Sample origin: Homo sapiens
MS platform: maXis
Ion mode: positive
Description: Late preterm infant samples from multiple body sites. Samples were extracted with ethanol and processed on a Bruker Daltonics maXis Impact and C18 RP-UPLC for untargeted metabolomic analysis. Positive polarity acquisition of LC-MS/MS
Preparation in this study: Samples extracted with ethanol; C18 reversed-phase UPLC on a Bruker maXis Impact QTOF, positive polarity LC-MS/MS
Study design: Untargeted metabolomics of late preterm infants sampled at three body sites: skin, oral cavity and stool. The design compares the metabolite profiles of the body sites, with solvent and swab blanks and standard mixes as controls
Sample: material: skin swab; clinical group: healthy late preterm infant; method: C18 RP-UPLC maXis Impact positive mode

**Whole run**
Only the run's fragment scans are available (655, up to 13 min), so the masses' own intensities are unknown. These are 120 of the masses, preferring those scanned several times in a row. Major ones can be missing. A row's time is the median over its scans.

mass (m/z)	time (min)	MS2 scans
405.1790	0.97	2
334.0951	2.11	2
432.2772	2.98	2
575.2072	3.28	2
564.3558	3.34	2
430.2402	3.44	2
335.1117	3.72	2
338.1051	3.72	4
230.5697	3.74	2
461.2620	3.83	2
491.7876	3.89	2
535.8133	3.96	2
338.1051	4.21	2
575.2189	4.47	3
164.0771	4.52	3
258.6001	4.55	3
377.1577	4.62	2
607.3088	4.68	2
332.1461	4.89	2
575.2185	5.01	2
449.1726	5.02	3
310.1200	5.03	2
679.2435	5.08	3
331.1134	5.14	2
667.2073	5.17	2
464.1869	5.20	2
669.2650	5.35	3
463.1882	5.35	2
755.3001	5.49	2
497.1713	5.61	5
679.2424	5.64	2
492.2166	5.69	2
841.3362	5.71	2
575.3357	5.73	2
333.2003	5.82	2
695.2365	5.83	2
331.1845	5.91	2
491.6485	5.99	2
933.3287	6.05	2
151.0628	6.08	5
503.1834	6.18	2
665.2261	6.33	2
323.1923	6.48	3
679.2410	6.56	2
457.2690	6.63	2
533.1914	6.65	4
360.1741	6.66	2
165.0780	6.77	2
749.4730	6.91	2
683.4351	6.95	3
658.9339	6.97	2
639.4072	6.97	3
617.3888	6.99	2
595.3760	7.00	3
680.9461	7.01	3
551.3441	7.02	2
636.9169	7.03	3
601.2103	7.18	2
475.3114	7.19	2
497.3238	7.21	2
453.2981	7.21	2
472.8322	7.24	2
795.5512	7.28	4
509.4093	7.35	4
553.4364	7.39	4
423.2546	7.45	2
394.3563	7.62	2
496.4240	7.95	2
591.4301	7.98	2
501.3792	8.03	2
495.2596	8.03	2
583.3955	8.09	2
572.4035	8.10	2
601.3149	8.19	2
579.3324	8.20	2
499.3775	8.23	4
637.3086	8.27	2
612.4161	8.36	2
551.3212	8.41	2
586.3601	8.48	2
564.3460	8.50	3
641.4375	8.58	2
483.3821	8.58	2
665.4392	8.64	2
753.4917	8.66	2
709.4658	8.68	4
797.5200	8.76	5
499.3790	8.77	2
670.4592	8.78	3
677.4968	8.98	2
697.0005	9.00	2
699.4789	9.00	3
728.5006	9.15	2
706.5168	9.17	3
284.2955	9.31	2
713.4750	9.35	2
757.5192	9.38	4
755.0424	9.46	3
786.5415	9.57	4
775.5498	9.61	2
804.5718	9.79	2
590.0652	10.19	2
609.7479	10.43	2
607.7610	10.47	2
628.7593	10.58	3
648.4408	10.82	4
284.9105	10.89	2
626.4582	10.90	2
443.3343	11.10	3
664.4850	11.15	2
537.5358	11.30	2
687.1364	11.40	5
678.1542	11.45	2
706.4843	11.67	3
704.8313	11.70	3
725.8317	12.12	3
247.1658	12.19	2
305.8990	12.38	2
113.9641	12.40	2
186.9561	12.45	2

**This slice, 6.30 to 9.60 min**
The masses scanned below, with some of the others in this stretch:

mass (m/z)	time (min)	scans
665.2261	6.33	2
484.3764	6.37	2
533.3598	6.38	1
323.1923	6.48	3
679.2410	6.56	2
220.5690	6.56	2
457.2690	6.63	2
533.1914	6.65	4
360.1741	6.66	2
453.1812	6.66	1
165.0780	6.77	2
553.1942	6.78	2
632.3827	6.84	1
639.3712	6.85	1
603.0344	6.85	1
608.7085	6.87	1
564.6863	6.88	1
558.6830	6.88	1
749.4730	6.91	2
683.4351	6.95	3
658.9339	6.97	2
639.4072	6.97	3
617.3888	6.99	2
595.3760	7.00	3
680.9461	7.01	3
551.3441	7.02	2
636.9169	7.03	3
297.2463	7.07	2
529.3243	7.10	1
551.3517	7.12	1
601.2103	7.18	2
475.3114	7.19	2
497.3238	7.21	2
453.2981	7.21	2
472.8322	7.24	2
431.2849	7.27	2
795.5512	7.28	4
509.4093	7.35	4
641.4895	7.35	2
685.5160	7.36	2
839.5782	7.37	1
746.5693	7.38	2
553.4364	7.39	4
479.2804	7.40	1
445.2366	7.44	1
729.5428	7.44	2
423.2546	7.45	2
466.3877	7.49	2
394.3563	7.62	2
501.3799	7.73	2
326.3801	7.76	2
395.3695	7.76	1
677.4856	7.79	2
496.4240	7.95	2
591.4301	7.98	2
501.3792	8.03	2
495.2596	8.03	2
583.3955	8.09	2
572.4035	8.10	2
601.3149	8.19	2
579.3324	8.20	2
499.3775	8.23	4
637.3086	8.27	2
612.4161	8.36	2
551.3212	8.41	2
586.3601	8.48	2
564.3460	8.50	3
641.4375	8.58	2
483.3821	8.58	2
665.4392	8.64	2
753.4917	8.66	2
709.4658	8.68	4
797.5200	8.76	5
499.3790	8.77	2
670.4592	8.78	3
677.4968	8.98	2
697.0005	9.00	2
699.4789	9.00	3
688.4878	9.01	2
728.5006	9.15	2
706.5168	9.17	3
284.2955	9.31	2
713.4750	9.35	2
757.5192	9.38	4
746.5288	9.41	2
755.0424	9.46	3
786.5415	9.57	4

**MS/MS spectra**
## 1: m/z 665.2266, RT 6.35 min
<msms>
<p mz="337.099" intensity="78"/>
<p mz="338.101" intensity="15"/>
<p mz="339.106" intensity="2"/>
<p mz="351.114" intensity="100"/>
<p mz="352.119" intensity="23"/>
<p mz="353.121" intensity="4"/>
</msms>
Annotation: Candidate ion formulas, none certain: C28H41O18+ 0.35; C35H37O13+ 0.09. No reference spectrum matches.

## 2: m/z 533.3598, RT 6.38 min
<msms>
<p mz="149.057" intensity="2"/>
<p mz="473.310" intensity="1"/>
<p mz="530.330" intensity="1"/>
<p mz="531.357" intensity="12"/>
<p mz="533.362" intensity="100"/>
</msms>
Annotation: Best ion formula, uncertain: C26H54NaO9+. Another ion of the same compound would help confirm this.

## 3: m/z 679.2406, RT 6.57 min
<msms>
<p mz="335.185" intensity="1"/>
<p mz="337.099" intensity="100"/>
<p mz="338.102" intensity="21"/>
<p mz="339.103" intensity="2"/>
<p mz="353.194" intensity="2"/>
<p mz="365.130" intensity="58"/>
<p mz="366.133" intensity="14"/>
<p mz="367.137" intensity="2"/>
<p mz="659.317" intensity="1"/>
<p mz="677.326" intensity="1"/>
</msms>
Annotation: Candidate ion formulas, none certain: C36H39O13+ 0.14; C29H43O18+ 0.13. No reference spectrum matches.

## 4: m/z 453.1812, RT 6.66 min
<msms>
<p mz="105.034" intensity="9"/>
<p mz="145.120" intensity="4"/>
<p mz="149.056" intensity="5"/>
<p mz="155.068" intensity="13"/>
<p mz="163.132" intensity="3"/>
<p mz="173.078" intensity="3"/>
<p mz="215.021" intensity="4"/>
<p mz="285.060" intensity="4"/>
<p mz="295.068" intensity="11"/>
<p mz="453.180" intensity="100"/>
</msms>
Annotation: Fragments with one fitting formula: 163.132 C8H19O3+. Candidate ion formulas, none certain: C23H25N4O6+ 0.08. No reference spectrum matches.

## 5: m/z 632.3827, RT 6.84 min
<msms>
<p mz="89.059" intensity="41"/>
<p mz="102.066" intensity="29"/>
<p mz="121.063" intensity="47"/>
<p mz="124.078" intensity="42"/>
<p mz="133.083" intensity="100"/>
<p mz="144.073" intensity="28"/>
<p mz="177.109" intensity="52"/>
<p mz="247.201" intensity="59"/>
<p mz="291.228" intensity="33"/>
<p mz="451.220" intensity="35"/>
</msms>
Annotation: Fragments with one fitting formula: 89.059 C4H9O2+. No formula scored well. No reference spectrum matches.

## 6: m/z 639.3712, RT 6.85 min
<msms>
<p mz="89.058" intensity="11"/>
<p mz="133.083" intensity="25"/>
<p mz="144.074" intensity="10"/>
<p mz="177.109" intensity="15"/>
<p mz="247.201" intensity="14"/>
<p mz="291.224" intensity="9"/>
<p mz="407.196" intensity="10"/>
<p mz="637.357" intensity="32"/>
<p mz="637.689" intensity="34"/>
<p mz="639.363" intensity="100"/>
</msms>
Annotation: Fragments with one fitting formula: 89.058 C4H9O2+. No formula scored well. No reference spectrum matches.

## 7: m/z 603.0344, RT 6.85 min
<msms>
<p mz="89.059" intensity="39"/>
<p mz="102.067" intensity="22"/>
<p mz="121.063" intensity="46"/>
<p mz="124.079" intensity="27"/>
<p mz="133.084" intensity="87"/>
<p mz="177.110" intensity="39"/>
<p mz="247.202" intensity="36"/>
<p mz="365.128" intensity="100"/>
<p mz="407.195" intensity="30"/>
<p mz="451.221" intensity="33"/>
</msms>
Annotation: Fragments with one fitting formula: 89.059 C4H9O2+. No formula scored well. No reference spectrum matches.

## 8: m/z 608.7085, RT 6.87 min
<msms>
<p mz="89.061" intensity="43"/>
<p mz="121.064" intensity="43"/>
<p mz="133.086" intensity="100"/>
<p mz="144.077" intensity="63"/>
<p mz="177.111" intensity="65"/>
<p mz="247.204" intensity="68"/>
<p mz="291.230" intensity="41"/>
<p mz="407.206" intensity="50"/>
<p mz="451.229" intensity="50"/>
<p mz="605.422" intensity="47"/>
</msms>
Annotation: Fragments with one fitting formula: 89.061 C4H9O2+. No formula scored well. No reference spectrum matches.

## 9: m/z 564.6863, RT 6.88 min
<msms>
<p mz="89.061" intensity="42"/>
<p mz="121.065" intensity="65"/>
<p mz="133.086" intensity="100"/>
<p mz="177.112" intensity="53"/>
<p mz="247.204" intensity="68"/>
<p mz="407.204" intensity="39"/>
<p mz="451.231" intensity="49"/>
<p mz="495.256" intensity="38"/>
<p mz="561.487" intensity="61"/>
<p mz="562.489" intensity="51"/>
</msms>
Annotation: Fragments with one fitting formula: 89.061 C4H9O2+. No formula scored well. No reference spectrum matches.

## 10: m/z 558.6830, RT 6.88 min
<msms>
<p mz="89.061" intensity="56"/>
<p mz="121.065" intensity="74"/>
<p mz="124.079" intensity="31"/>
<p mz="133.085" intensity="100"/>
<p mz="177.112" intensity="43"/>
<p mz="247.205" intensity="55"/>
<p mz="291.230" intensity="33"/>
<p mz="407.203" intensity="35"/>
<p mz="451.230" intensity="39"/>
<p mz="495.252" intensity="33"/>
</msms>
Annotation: Fragments with one fitting formula: 89.061 C4H9O2+. No formula scored well. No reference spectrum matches.

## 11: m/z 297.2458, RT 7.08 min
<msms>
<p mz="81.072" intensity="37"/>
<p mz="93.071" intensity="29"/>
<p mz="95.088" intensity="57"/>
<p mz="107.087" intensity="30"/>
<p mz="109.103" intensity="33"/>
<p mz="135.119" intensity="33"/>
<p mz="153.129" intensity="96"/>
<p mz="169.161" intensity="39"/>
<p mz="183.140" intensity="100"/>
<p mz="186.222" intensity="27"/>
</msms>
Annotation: Best ion formula, uncertain: C18H33O3+. This scan alone may not settle the call. (p = 0.87).
Fragment ions: 93.071 C7H9+; 107.087 C8H11+; 135.119 C10H15+; 153.129 C10H17O+; 169.161 C11H21O+; 183.140 C11H19O2+

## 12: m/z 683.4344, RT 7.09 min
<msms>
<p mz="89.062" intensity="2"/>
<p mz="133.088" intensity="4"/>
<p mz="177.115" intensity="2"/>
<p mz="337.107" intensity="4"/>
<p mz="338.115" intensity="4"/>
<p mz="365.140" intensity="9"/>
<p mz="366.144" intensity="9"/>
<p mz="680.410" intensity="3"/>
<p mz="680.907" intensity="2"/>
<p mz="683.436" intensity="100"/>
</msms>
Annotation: Best ion formula, uncertain: C35H64NaO11+.

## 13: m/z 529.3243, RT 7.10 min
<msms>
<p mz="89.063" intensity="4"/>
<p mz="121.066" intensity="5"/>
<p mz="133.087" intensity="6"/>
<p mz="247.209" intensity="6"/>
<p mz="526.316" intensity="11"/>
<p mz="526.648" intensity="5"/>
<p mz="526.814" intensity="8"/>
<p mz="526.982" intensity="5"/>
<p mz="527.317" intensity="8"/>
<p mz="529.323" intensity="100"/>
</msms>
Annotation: Best ion formula, uncertain: C26H51NaO7P+. Another ion of the same compound would help confirm this.

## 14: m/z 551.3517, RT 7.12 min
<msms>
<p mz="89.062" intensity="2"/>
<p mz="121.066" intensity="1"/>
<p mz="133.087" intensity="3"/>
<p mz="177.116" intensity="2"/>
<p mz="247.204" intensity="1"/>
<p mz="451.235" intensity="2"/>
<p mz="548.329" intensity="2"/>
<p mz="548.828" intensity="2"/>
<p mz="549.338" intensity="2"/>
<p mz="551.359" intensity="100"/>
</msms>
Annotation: Best ion formula, uncertain: C29H52NaO8+. Another ion of the same compound would help confirm this.

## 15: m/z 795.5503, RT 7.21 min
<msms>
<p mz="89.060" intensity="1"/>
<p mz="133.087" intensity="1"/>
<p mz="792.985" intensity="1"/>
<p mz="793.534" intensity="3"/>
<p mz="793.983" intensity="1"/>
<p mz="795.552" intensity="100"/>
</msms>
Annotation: Best ion formula, uncertain: C39H80NaO14+. Another ion of the same compound would help confirm this.

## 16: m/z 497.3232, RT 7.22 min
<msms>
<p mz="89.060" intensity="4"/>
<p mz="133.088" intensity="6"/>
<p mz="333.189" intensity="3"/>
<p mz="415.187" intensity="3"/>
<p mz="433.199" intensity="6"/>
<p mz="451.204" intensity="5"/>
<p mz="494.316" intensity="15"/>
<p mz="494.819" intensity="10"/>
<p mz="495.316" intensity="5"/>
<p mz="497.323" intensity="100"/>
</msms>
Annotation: Fragments with one fitting formula: 89.060 C4H9O2+. No formula scored well. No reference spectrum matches.

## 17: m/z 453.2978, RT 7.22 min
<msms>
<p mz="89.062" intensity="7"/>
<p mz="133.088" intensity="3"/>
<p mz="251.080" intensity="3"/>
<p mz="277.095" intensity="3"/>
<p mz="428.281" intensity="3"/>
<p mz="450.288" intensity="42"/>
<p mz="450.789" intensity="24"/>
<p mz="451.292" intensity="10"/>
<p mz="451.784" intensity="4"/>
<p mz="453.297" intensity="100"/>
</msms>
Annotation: Best ion formula, uncertain: C27H42NaO4+. Another ion of the same compound would help confirm this.

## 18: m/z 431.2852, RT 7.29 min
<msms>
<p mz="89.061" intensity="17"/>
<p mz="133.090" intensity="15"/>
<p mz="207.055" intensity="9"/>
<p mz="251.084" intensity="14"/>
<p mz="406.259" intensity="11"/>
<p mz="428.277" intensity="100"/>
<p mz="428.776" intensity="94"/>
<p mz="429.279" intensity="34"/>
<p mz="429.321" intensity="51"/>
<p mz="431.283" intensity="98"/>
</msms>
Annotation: Fragments with one fitting formula: 89.061 C4H9O2+. No formula scored well. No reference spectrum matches.

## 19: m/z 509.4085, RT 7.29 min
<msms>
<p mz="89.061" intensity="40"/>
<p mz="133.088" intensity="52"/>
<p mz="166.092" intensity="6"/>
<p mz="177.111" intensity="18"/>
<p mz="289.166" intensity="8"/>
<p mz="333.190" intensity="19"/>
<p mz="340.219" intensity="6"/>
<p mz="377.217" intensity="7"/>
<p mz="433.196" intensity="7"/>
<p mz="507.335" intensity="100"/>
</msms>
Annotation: Best ion formula, uncertain: C27H57O8+.

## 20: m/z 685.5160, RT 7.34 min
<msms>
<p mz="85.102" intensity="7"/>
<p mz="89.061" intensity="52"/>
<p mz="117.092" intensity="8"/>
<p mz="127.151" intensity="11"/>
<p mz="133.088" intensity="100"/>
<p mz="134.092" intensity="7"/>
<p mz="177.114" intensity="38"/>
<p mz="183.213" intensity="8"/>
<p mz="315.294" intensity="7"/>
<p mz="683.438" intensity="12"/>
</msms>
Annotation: Likely formula C35H72O12 ([M+H]+, ion C35H73O12+). (p = 0.88). Class: Organooxygen compounds.
Fragment ions: 85.102 C6H13+; 89.061 C4H9O2+; 117.092 C6H13O2+; 133.088 C6H13O3+; 177.114 C8H17O4+; 315.294 C19H39O3+
Possible structures for C35H72O12 [M+H]+ (probability): CCCCCCCCCCCCCOCCOCCOCCOCCOCCOCCOCCOCCOCCOCCOCCO: 42%; CC(C)CCCCCCCCCCOCCOCCOCCOCCOCCOCCOCCOCCOCCOCCOCCO: 5%; not listed: 53%

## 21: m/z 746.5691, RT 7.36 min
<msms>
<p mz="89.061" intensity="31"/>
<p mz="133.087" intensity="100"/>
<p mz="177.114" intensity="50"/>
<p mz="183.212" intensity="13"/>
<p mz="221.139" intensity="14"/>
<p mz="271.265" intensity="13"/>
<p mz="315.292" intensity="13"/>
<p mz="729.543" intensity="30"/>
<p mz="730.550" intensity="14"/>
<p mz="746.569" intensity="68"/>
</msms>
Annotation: Likely formula C37H76O13 ([M+NH4]+, ion C37H80NO13+). (p = 0.80). Class: Organooxygen compounds. This scan alone may not settle the call.
Fragment ions: 89.061 C4H9O2+; 133.087 C6H13O3+; 177.114 C8H17O4+; 183.212 C13H27+; 221.139 C10H21O5+; 271.265 C17H35O2+; 315.292 C19H39O3+; 729.543 C37H77O13+; 746.569 C37H80NO13+ precursor
Possible structures for C37H76O13 [M+NH4]+ (probability): CCCCCCCCCCCCCOCCOCCOCCOCCOCCOCCOCCOCCOCCOCCOCCOCCO: 32%; not listed: 68%

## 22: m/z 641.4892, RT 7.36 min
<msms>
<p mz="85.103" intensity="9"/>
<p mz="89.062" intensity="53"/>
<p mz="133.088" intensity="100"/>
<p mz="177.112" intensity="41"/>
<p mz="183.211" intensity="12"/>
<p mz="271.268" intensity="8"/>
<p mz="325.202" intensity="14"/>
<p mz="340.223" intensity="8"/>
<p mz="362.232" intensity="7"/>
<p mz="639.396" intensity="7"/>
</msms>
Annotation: Likely formula C33H68O11 ([M+H]+, ion C33H69O11+). (p = 0.85). Class: Organooxygen compounds. This scan alone may not settle the call.
Fragment ions: 85.103 C6H13+; 133.088 C6H13O3+; 177.112 C8H17O4+; 183.211 C13H27+; 325.202 C18H29O5+
Possible structures for C33H68O11 [M+H]+ (probability): C13-Alcohol-10-ethoxylate, CCCCCCCCCCCCCOCCOCCOCCOCCOCCOCCOCCOCCOCCOCCO: 27%; not listed: 73%

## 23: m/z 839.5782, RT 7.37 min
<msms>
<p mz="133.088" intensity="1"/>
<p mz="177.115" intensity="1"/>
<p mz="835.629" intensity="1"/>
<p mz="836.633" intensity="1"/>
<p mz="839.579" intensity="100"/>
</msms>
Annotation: Best ion formula, uncertain: C41H84NaO15+. This scan alone may not settle the call.

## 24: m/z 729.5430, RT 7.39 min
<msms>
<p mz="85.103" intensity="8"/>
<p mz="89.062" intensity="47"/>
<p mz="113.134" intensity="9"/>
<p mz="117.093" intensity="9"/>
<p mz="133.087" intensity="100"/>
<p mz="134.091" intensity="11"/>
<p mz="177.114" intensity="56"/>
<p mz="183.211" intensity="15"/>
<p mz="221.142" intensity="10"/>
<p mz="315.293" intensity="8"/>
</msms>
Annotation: Comes out with scan 21, and together they fit one molecule, C37H76O13, as [M+NH4]+ there and [M+H]+ here. So this ion is probably C37H77O13+.
Fragment ions: 85.103 C6H13+; 89.062 C4H9O2+; 113.134 C8H17+; 133.087 C6H13O3+; 177.114 C8H17O4+; 183.211 C13H27+; 315.293 C19H39O3+

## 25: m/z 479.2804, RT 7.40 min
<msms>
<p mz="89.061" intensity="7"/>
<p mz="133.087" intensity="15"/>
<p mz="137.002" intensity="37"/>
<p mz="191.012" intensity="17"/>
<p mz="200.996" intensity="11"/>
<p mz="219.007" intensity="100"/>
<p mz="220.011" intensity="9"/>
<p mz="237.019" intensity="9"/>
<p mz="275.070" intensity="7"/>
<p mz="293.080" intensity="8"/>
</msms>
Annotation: Fragments with one fitting formula: 89.061 C4H9O2+. Candidate ion formulas, none certain: C23H44O8P+ 0.13. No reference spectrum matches.

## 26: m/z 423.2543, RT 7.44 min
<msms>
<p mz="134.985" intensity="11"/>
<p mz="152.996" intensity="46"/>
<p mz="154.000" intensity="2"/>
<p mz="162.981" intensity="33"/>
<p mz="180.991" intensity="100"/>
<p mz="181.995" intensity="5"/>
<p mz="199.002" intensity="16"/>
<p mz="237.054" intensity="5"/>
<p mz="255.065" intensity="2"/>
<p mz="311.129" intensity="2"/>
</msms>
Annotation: [M+H]+ of C20H39O7P; best candidate, uncertain: dibutyl 2-dibutoxyphosphorylbutanedioate, CCCCOC(=O)CC(C(=O)OCCCC)P(=O)(OCCCC)OCCCC. This scan alone may not settle the call. (p = 0.52).
Fragment ions: 134.985 C3H4O4P+; 152.996 C3H6O5P+; 162.981 C4H4O5P+; 180.991 C4H6O6P+; 237.054 C8H14O6P+
Possible structures for C20H39O7P [M+H]+ (probability): dibutyl 2-dibutoxyphosphorylbutanedioate, CCCCOC(=O)CC(C(=O)OCCCC)P(=O)(OCCCC)OCCCC: 52%; not listed: 48%

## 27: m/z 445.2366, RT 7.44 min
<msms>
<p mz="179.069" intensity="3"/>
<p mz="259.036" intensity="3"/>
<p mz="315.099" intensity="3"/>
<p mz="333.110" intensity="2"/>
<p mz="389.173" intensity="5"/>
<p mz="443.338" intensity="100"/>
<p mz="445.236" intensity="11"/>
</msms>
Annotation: Appears at about the same time as scan 26, and together they fit one molecule, C20H39O7P, as [M+H]+ there and [M+Na]+ here. So this ion is probably C20H39NaO7P+.

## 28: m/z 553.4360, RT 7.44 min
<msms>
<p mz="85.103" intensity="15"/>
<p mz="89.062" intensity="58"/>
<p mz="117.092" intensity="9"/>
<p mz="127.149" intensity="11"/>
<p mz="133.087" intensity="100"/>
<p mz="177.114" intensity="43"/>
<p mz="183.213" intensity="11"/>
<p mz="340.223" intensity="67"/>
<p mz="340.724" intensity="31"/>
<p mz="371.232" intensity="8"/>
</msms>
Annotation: Likely formula C29H60O9 ([M+H]+, ion C29H61O9+). (p = 0.82). Class: Organooxygen compounds. This scan alone may not settle the call.
Fragment ions: 85.103 C6H13+; 117.092 C6H13O2+; 127.149 C9H19+; 133.087 C6H13O3+; 177.114 C8H17O4+; 183.213 C13H27+; 371.232 C16H35O9+
Possible structures for C29H60O9 [M+H]+ (probability): CCCCCCCCCCCCCOCCOCCOCCOCCOCCOCCOCCOCCO: 19%; not listed: 81%

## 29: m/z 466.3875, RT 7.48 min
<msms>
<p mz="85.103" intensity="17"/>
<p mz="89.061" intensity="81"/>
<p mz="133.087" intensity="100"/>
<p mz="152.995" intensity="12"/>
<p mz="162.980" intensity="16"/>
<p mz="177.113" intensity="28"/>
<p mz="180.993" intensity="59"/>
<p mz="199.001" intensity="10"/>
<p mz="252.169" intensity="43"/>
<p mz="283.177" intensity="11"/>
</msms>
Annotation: Fragments with one fitting formula: 89.061 C4H9O2+. No formula scored well. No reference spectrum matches.

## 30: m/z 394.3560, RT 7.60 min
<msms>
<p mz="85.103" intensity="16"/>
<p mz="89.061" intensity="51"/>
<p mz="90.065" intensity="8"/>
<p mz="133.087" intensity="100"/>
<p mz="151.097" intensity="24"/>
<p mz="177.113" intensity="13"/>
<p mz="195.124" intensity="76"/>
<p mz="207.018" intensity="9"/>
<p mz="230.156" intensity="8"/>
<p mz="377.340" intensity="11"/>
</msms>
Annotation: [M+NH4]+ of C21H44O5; a weak lead is 2-[2-[2-(2-tridecoxyethoxy)ethoxy]ethoxy]ethanol, CCCCCCCCCCCCCOCCOCCOCCOCCO or something close to it. (p = 0.61). Class: Organooxygen compounds.
Fragment ions: 85.103 C6H13+; 151.097 C6H15O4+; 195.124 C8H19O5+

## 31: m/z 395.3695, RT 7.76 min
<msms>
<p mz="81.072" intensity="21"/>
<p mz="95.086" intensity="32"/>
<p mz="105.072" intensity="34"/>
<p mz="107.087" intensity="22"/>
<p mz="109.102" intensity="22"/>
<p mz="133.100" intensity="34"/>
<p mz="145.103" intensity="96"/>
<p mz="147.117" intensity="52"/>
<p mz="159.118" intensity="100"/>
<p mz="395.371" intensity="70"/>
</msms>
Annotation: Best ion formula, uncertain: C29H47+. (p = 0.88). Class: Steroids and steroid derivatives.
Fragment ions: 95.086 C7H11+; 105.072 C8H9+; 107.087 C8H11+; 109.102 C8H13+; 133.100 C10H13+; 145.103 C11H13+; 147.117 C11H15+; 159.118 C12H15+; 395.371 C29H47+ precursor
Possible structures (probability): Ikshusterol, CCC(CCC(C)C1CCC2C3C(O)C=C4CC(O)CCC4(C)C3CCC12C)C(C)C as [M+H-2H2O]+: 19%; Stigmast-4-ene-3,6-diol, CCC(CCC(C)C1CCC2C3CC(O)C4=CC(O)CCC4(C)C3CCC12C)C(C)C as [M+H-2H2O]+: 4%; CCC(CCC(C)C1CCC2C3C=CC4=CC=CCC4(C)C3CCC12C)C(C)C as [M+H]+: 4%; not listed: 73%

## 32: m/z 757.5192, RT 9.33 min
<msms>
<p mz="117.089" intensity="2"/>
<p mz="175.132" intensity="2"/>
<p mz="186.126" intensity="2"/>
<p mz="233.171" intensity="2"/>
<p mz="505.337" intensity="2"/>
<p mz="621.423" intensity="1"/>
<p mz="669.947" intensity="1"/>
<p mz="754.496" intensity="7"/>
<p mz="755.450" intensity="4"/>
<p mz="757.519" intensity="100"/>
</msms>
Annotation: Best ion formula, uncertain: C43H75NaO7P+. Another ion of the same compound would help confirm this.

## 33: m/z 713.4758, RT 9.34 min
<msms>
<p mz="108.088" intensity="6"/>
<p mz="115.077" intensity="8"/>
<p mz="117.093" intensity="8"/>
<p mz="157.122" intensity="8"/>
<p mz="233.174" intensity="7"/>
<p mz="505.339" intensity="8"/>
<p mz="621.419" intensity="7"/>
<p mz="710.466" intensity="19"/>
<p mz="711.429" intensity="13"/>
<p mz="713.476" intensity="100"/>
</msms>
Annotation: Fragments with one fitting formula: 117.093 C6H13O2+, 115.077 C6H11O2+. No formula scored well. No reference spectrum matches.

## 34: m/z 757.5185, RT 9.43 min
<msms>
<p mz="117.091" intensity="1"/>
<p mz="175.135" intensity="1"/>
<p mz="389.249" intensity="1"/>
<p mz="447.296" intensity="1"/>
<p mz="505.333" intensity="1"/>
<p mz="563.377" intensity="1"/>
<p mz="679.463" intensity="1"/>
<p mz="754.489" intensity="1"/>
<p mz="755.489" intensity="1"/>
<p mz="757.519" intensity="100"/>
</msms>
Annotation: Best ion formula, uncertain: C42H75N2NaO6P+. Another ion of the same compound would help confirm this.

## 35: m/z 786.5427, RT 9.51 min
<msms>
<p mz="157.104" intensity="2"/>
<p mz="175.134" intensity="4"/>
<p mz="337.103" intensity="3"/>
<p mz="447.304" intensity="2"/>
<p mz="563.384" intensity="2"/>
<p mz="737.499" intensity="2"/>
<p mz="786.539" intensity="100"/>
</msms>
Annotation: Probably PC O-36:6, C44H78NO7P, as [M+Na]+. Another ion of the same compound would help confirm this. (p = 0.72).
Fragment ions: 175.134 C9H19O3+; 786.539 C44H78NNaO7P+ precursor

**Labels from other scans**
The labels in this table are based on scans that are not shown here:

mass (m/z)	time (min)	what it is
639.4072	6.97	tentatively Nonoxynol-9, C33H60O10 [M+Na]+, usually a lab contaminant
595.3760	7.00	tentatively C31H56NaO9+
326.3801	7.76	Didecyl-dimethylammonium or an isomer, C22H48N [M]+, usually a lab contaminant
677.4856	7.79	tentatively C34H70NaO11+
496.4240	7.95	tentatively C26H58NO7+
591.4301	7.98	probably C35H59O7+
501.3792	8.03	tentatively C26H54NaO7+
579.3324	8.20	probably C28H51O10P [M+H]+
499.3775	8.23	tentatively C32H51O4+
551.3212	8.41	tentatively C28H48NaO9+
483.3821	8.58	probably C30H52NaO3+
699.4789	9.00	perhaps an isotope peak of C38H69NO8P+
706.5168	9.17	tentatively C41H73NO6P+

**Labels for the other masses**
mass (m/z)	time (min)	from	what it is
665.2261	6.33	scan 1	unknown
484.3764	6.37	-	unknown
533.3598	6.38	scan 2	tentatively C26H54NaO9+
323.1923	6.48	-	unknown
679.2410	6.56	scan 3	unknown
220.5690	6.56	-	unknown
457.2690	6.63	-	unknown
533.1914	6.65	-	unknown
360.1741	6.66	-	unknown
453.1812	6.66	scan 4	unknown
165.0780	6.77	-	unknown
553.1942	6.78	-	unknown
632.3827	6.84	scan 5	unknown
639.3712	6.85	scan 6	unknown
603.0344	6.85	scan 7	unknown
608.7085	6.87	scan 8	unknown
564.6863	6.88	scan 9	unknown
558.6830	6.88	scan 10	unknown
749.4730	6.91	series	probably a PEG-type polymer or detergent, in a series 44.026 Da apart in neutral mass
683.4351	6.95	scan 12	tentatively C35H64NaO11+, in a PEG-type series, so probably a contaminant
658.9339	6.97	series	probably a PEG-type polymer or detergent, in a series 44.026 Da apart in neutral mass
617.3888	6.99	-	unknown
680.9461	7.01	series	probably a PEG-type polymer or detergent, in a series 44.026 Da apart in neutral mass
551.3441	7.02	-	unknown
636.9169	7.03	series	probably a PEG-type polymer or detergent, in a series 44.026 Da apart in neutral mass
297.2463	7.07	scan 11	tentatively C18H33O3+
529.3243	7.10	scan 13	tentatively C26H51NaO7P+
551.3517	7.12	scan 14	tentatively C29H52NaO8+
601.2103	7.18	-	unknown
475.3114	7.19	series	probably a PEG-type polymer or detergent, in a series 44.026 Da apart in neutral mass
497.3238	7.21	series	probably a PEG-type polymer or detergent, in a series 44.026 Da apart in neutral mass
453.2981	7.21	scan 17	tentatively C27H42NaO4+, in a PEG-type series, so probably a contaminant
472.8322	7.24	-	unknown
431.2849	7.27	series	probably a PEG-type polymer or detergent, in a series 44.026 Da apart in neutral mass
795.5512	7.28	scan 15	tentatively C39H80NaO14+
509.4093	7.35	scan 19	tentatively C27H57O8+
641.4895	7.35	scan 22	probably C33H68O11 [M+H]+
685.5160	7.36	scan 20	probably C35H72O12 [M+H]+
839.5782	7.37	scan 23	tentatively C41H84NaO15+
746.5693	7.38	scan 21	probably C37H76O13 [M+NH4]+
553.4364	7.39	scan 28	probably C29H60O9 [M+H]+
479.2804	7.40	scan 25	unknown
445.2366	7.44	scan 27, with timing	probably [M+Na]+ of the molecule that gives 423.2546 (tentatively dibutyl 2-dibutoxyphosphorylbutanedioate), usually a lab contaminant
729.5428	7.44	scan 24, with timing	probably [M+H]+ of the molecule that gives 746.5693 (C37H76O13)
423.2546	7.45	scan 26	tentatively dibutyl 2-dibutoxyphosphorylbutanedioate, C20H39O7P [M+H]+, usually a lab contaminant
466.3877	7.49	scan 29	unknown
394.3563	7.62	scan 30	tentatively 2-[2-[2-(2-tridecoxyethoxy)ethoxy]ethoxy]ethanol or an isomer, C21H44O5 [M+NH4]+, usually a lab contaminant
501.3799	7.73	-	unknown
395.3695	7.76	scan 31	tentatively C29H47+
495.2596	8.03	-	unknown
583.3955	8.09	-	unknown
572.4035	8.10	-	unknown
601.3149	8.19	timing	probably [M+Na]+ of the molecule that gives 579.3324 (C28H51O10P)
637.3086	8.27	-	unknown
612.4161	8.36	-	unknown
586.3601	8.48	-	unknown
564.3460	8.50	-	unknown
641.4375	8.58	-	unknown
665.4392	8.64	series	probably a PEG-type polymer or detergent, in a series 44.026 Da apart in neutral mass
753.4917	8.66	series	probably a PEG-type polymer or detergent, in a series 44.026 Da apart in neutral mass
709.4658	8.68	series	probably a PEG-type polymer or detergent, in a series 44.026 Da apart in neutral mass
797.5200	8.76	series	probably a PEG-type polymer or detergent, in a series 44.026 Da apart in neutral mass
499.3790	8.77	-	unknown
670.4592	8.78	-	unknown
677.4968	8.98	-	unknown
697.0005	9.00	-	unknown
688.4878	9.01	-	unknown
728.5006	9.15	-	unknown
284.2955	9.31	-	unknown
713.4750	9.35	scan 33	unknown
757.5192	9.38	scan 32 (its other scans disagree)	tentatively C43H75NaO7P+
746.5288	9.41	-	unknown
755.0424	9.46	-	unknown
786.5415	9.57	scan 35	likely PC O-36:6, C44H78NO7P [M+Na]+

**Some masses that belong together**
- At 7.38 min, 2 masses probably come from one molecule, C37H76O13: 746.5693 [M+NH4]+ and 729.5428 [M+H]+.
- At 7.45 min, 2 masses probably come from one molecule, tentatively dibutyl 2-dibutoxyphosphorylbutanedioate (C20H39O7P), usually a lab contaminant: 423.2546 [M+H]+ and 445.2366 [M+Na]+.
- At 8.20 min, 2 masses probably come from one molecule, C28H51O10P: 579.3324 [M+H]+ and 601.3149 [M+Na]+.